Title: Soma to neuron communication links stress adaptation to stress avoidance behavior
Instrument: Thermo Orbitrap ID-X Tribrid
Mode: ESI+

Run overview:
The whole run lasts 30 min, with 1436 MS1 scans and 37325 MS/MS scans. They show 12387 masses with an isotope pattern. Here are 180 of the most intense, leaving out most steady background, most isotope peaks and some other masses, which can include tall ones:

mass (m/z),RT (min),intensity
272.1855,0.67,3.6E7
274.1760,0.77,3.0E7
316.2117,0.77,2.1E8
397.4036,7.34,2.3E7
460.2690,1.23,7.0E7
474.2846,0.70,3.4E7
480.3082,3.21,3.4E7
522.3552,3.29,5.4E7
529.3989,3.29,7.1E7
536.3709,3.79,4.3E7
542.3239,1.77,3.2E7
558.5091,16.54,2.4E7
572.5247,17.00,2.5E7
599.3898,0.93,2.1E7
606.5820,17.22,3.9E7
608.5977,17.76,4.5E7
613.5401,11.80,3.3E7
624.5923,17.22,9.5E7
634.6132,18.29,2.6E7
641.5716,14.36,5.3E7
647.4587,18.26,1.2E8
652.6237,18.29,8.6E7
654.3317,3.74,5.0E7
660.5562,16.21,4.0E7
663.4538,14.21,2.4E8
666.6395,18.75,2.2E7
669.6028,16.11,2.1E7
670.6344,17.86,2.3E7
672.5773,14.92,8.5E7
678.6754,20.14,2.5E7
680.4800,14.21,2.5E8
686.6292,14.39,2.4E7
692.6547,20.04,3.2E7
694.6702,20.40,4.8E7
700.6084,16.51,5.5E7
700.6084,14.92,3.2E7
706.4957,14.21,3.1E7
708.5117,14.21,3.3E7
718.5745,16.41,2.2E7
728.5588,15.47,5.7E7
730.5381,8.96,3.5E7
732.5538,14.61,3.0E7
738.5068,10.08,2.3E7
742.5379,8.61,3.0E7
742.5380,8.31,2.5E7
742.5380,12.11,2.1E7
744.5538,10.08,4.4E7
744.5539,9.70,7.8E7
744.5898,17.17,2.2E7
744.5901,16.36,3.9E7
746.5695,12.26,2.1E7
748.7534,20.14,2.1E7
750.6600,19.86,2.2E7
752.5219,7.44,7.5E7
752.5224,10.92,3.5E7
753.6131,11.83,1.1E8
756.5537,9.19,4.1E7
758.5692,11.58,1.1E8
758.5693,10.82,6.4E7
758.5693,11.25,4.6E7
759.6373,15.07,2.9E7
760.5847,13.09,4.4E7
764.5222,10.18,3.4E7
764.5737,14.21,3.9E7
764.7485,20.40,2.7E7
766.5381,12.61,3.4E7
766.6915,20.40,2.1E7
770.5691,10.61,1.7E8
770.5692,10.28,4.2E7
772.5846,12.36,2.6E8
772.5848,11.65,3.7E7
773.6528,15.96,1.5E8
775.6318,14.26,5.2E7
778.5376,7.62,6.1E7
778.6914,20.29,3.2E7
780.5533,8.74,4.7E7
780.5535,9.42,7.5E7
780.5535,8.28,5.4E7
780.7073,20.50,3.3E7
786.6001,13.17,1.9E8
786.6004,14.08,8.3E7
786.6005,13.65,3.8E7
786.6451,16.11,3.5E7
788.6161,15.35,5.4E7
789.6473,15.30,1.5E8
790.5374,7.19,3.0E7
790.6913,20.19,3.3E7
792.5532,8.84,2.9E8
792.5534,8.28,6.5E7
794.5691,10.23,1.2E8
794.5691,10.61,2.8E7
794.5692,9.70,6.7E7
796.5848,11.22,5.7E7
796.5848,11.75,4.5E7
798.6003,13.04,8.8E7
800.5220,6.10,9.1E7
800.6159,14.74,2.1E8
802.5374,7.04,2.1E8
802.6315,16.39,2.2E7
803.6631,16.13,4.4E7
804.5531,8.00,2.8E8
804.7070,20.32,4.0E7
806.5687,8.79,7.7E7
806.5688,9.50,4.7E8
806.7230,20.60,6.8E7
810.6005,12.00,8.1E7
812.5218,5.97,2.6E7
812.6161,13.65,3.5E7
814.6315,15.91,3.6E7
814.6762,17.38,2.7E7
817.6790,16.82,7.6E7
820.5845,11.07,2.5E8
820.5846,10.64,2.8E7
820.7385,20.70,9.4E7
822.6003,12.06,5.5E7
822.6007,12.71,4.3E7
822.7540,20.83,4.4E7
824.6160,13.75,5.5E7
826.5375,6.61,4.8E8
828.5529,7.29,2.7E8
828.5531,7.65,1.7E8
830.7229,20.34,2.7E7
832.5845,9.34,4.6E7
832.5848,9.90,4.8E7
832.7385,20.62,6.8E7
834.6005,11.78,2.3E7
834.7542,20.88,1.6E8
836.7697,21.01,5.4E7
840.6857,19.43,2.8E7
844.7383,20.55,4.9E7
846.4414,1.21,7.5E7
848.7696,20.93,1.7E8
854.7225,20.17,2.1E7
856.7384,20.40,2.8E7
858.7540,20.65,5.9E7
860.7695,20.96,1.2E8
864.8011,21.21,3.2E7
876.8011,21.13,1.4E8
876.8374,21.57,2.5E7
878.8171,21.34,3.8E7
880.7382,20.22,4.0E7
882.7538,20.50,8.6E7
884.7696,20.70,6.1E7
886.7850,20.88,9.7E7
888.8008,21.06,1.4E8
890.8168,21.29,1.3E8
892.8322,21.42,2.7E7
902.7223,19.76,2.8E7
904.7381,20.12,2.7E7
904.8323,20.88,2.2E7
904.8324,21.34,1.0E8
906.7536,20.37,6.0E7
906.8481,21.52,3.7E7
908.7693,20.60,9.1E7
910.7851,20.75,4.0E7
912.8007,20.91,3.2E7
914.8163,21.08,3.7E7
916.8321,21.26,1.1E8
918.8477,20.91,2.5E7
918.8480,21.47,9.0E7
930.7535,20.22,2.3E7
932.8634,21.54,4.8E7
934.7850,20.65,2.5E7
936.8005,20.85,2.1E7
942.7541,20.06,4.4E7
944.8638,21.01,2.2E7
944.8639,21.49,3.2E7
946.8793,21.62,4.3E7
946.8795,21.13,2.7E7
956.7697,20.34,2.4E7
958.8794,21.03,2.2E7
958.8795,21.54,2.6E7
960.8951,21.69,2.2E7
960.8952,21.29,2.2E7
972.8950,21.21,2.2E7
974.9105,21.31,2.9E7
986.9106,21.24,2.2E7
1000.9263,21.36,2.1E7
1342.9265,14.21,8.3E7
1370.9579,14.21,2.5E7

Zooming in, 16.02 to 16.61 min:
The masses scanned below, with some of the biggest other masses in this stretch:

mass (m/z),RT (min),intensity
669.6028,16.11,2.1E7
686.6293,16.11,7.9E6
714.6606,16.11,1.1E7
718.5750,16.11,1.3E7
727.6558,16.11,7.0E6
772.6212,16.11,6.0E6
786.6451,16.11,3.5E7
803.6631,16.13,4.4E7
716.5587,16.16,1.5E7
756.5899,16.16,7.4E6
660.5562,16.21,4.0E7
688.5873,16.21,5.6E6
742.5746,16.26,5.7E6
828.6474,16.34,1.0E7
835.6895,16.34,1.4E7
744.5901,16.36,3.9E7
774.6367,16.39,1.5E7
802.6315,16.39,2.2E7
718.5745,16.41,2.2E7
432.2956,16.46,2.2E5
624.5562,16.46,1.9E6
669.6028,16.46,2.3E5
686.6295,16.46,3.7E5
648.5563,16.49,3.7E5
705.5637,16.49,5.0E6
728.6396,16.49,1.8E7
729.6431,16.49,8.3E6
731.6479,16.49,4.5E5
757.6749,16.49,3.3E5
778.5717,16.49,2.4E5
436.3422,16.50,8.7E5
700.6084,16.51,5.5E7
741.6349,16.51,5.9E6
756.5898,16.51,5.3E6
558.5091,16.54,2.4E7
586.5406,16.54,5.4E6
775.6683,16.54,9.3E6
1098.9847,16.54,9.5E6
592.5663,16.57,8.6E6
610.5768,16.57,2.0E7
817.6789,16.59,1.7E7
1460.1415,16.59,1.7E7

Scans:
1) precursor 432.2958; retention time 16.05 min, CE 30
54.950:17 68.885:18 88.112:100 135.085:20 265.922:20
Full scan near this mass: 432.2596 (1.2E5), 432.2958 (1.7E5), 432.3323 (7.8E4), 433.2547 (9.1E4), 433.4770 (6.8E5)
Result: Best ion formula, uncertain: C22H42NO7+. This scan alone may not settle the call. The spectrum may be mixed.
Peak formulas, by exact mass:
- 88.112: C5H14N+

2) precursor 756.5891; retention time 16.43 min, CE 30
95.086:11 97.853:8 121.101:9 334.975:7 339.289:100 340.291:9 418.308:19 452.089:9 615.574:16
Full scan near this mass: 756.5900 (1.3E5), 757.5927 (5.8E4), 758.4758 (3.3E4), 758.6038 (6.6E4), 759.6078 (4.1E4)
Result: Likely formula C43H82NO7P ([M+H]+, ion C43H83NO7P+). Class: Glycerophospholipids.
Peak formulas, by exact mass:
- 95.086: C7H11+
- 121.101: C9H13+
- 339.289: C21H39O3+
- 418.308: C22H45NO4P+

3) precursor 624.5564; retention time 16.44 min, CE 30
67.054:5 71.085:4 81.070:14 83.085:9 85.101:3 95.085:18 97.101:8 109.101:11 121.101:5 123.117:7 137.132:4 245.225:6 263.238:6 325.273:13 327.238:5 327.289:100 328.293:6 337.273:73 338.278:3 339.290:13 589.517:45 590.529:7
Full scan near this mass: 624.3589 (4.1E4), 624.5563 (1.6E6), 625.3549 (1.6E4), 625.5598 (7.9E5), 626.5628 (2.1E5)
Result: Lipid: DG 17:0_18:2 (C38H70O5, [M+NH4]+).
Peak formulas, by exact mass:
- 67.054: C5H7+
- 81.070: C6H9+
- 83.085: C6H11+
- 95.085: C7H11+
- 97.101: C7H13+
- 109.101: C8H13+
- 121.101: C9H13+
- 123.117: C9H15+
- 137.132: C10H17+
- 325.273: C20H37O3+
- 327.289: C20H39O3+
- 337.273: C21H37O3+
- 589.517: C38H69O4+ loss of H2O + NH3

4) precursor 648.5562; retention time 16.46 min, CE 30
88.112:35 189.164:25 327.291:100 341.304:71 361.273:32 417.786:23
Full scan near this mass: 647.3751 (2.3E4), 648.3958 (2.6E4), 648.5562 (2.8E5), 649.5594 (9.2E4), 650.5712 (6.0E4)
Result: Best ion formula, uncertain: C40H74NO5+.
Peak formulas, by exact mass:
- 189.164: C14H21+
- 327.291: C23H37N+•
- 341.304: C21H41O3+
- 361.273: C23H37O3+

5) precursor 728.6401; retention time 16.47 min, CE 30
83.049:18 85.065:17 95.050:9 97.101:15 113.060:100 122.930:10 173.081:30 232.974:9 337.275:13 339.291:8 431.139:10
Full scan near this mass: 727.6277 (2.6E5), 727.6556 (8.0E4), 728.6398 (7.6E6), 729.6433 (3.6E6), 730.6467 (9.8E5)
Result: Likely formula C43H82O7 ([M+NH4]+, ion C43H86NO7+).
Peak formulas, by exact mass:
- 83.049: C5H7O+
- 85.065: C5H9O+
- 95.050: C6H7O+
- 97.101: C7H13+
- 113.060: C6H9O2+
- 173.081: C8H13O4+
- 337.275: C24H35N+•

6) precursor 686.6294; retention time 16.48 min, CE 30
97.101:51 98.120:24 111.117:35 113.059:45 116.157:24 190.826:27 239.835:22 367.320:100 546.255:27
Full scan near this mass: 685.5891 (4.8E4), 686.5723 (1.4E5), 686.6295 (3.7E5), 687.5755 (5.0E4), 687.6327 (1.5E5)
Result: Best ion formula, uncertain: C41H84NO6+.
Peak formulas, by exact mass:
- 97.101: C7H13+
- 111.117: C8H15+
- 113.059: C6H9O2+
- 367.320: C23H43O3+

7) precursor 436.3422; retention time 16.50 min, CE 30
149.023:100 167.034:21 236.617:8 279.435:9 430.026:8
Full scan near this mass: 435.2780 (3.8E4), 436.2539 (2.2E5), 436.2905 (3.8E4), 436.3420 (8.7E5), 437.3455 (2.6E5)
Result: Ion formula C26H46NO4+; adduct and structure open.
Peak formulas, by exact mass:
- 149.023: C8H5O3+
- 167.034: C8H7O4+
Possible structures for C26H42O4 [M+NH4]+ (probability):
- Dinonyl phthalate, CCCCCCCCCOC(=O)c1ccccc1C(=O)OCCCCCCCCC (18%)
- 2-octadecoxycarbonylbenzoic acid, CCCCCCCCCCCCCCCCCCOC(=O)c1ccccc1C(=O)O (6%)
- Octyl decyl phthalate, CCCCCCCCCCOC(=O)c1ccccc1C(=O)OCCCCCCCC (4%)
- something else (72%)

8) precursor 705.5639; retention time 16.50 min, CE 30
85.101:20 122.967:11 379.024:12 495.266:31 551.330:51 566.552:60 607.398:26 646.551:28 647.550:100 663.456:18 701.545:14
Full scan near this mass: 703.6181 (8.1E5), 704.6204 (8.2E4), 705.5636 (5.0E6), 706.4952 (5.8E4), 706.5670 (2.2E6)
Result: Ion formula C41H78NaO7+; adduct and structure open. Another ion of the same compound would help confirm this. Much of the strong signal is not assigned to this ion.

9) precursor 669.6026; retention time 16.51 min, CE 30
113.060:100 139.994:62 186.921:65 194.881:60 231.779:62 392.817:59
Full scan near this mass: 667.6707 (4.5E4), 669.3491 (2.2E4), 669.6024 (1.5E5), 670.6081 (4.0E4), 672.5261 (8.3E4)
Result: Likely inorganic or metal-containing ion.

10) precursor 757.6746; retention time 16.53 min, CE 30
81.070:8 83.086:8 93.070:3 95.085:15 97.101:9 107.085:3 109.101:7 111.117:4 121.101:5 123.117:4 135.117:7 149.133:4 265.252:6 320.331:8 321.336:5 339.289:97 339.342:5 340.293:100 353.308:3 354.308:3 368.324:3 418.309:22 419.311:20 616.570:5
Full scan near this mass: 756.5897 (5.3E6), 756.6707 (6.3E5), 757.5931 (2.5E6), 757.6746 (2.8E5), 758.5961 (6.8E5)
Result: Likely siloxane background ion. This scan alone may not settle the call. The spectrum may be mixed.

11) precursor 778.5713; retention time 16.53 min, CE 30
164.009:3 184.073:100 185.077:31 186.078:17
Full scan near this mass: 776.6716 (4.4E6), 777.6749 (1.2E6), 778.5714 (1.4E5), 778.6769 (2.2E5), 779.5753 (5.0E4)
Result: Elutes with scan 2, and the two masses fit one molecule, C43H82NO7P, as [M+H]+ there and [M+Na]+ here. So this ion is probably C43H82NNaO7P+.

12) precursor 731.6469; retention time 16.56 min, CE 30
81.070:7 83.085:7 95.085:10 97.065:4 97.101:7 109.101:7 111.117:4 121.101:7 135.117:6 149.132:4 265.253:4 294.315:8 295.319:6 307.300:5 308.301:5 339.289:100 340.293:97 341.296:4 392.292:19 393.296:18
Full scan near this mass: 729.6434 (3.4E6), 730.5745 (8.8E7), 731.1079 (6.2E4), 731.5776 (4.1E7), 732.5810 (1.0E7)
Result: By mass alone: 135.117 C10H15+, 121.101 C9H13+, 109.101 C8H13+, 97.101 C7H13+, 95.085 C7H11+, 83.085 C6H11+, 81.070 C6H9+. The spectrum may be mixed.

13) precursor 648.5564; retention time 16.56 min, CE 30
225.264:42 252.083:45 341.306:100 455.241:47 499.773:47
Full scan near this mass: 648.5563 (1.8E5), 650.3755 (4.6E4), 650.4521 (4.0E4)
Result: Best ion formula, uncertain: C40H74NO5+. This scan alone may not settle the call.

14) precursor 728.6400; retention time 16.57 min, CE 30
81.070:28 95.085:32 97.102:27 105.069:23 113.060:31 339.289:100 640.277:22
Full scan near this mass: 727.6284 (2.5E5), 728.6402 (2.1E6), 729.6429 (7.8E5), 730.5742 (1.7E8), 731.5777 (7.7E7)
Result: Best ion formula, uncertain: C43H86NO7+.
Peak formulas, by exact mass:
- 81.070: C6H9+
- 95.085: C7H11+
- 97.102: C7H13+
- 105.069: C8H9+
- 113.060: C6H9O2+
- 339.289: C21H39O3+

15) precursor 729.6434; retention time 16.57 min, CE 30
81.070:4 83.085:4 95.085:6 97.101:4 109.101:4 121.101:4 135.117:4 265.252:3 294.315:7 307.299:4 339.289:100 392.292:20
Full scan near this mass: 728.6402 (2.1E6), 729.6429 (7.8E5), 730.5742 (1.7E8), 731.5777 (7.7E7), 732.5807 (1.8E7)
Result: Best ion formula, uncertain: C43H86NO7+. The selected precursor is its M+1 isotope peak.

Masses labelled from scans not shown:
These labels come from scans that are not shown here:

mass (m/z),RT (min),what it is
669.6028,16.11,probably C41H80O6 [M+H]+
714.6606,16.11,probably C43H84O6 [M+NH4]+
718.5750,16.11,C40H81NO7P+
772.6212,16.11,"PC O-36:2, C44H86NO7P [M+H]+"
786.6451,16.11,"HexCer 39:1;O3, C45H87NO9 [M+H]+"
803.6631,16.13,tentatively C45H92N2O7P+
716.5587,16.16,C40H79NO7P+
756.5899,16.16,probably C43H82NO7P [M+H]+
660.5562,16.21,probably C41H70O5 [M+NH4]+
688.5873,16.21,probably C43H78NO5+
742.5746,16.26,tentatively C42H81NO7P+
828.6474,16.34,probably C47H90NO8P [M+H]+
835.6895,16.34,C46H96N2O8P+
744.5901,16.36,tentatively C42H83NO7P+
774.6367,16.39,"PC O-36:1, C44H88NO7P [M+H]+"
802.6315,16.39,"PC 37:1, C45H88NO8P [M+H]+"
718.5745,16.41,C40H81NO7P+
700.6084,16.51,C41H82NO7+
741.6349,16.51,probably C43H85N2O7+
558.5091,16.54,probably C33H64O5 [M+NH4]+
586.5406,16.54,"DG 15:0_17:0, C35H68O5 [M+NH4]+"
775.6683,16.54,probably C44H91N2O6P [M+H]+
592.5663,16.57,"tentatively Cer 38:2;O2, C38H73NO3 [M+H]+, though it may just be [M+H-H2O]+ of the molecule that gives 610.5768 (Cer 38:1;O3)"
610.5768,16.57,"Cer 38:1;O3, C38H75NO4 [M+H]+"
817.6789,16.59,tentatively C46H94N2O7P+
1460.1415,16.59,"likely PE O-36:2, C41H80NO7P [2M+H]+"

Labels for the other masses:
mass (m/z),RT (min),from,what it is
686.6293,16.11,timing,probably [M+NH4]+ of the molecule that gives 669.6028 (C41H80O6)
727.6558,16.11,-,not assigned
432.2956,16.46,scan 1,tentatively C22H42NO7+ (the spectrum may be mixed)
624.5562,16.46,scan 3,"DG 17:0_18:2, C38H70O5 [M+NH4]+"
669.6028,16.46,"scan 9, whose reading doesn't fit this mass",not assigned
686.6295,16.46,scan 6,tentatively C41H84NO6+
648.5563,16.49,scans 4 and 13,tentatively C40H74NO5+
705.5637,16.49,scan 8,probably C41H78NaO7+ (the spectrum may be mixed)
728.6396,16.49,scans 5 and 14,probably C43H82O7 [M+NH4]+
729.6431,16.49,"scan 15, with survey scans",probably an isotope peak of 728.6396
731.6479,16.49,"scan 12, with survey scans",probably an isotope peak of 728.6396
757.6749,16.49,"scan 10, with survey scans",probably an isotope peak of 756.6709
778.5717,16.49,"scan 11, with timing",probably [M+Na]+ of the molecule that gives 756.5898 (C43H82NO7P)
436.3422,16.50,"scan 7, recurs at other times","C26H46NO4+ (perhaps background, or a peak's tail)"
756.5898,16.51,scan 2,probably C43H82NO7P [M+H]+
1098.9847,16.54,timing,probably [2M+NH4]+ of the molecule that gives 558.5091 (C33H64O5)

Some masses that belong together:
- At 16.11 min, 2 masses probably come from one molecule, C41H80O6: 669.6028 [M+H]+ and 686.6293 [M+NH4]+.
- At 16.51 min, 2 masses probably come from one molecule, C43H82NO7P: 756.5898 [M+H]+ and 778.5717 [M+Na]+.
- At 16.54 min, 2 masses probably come from one molecule, C33H64O5: 558.5091 [M+NH4]+ and 1098.9847 [2M+NH4]+.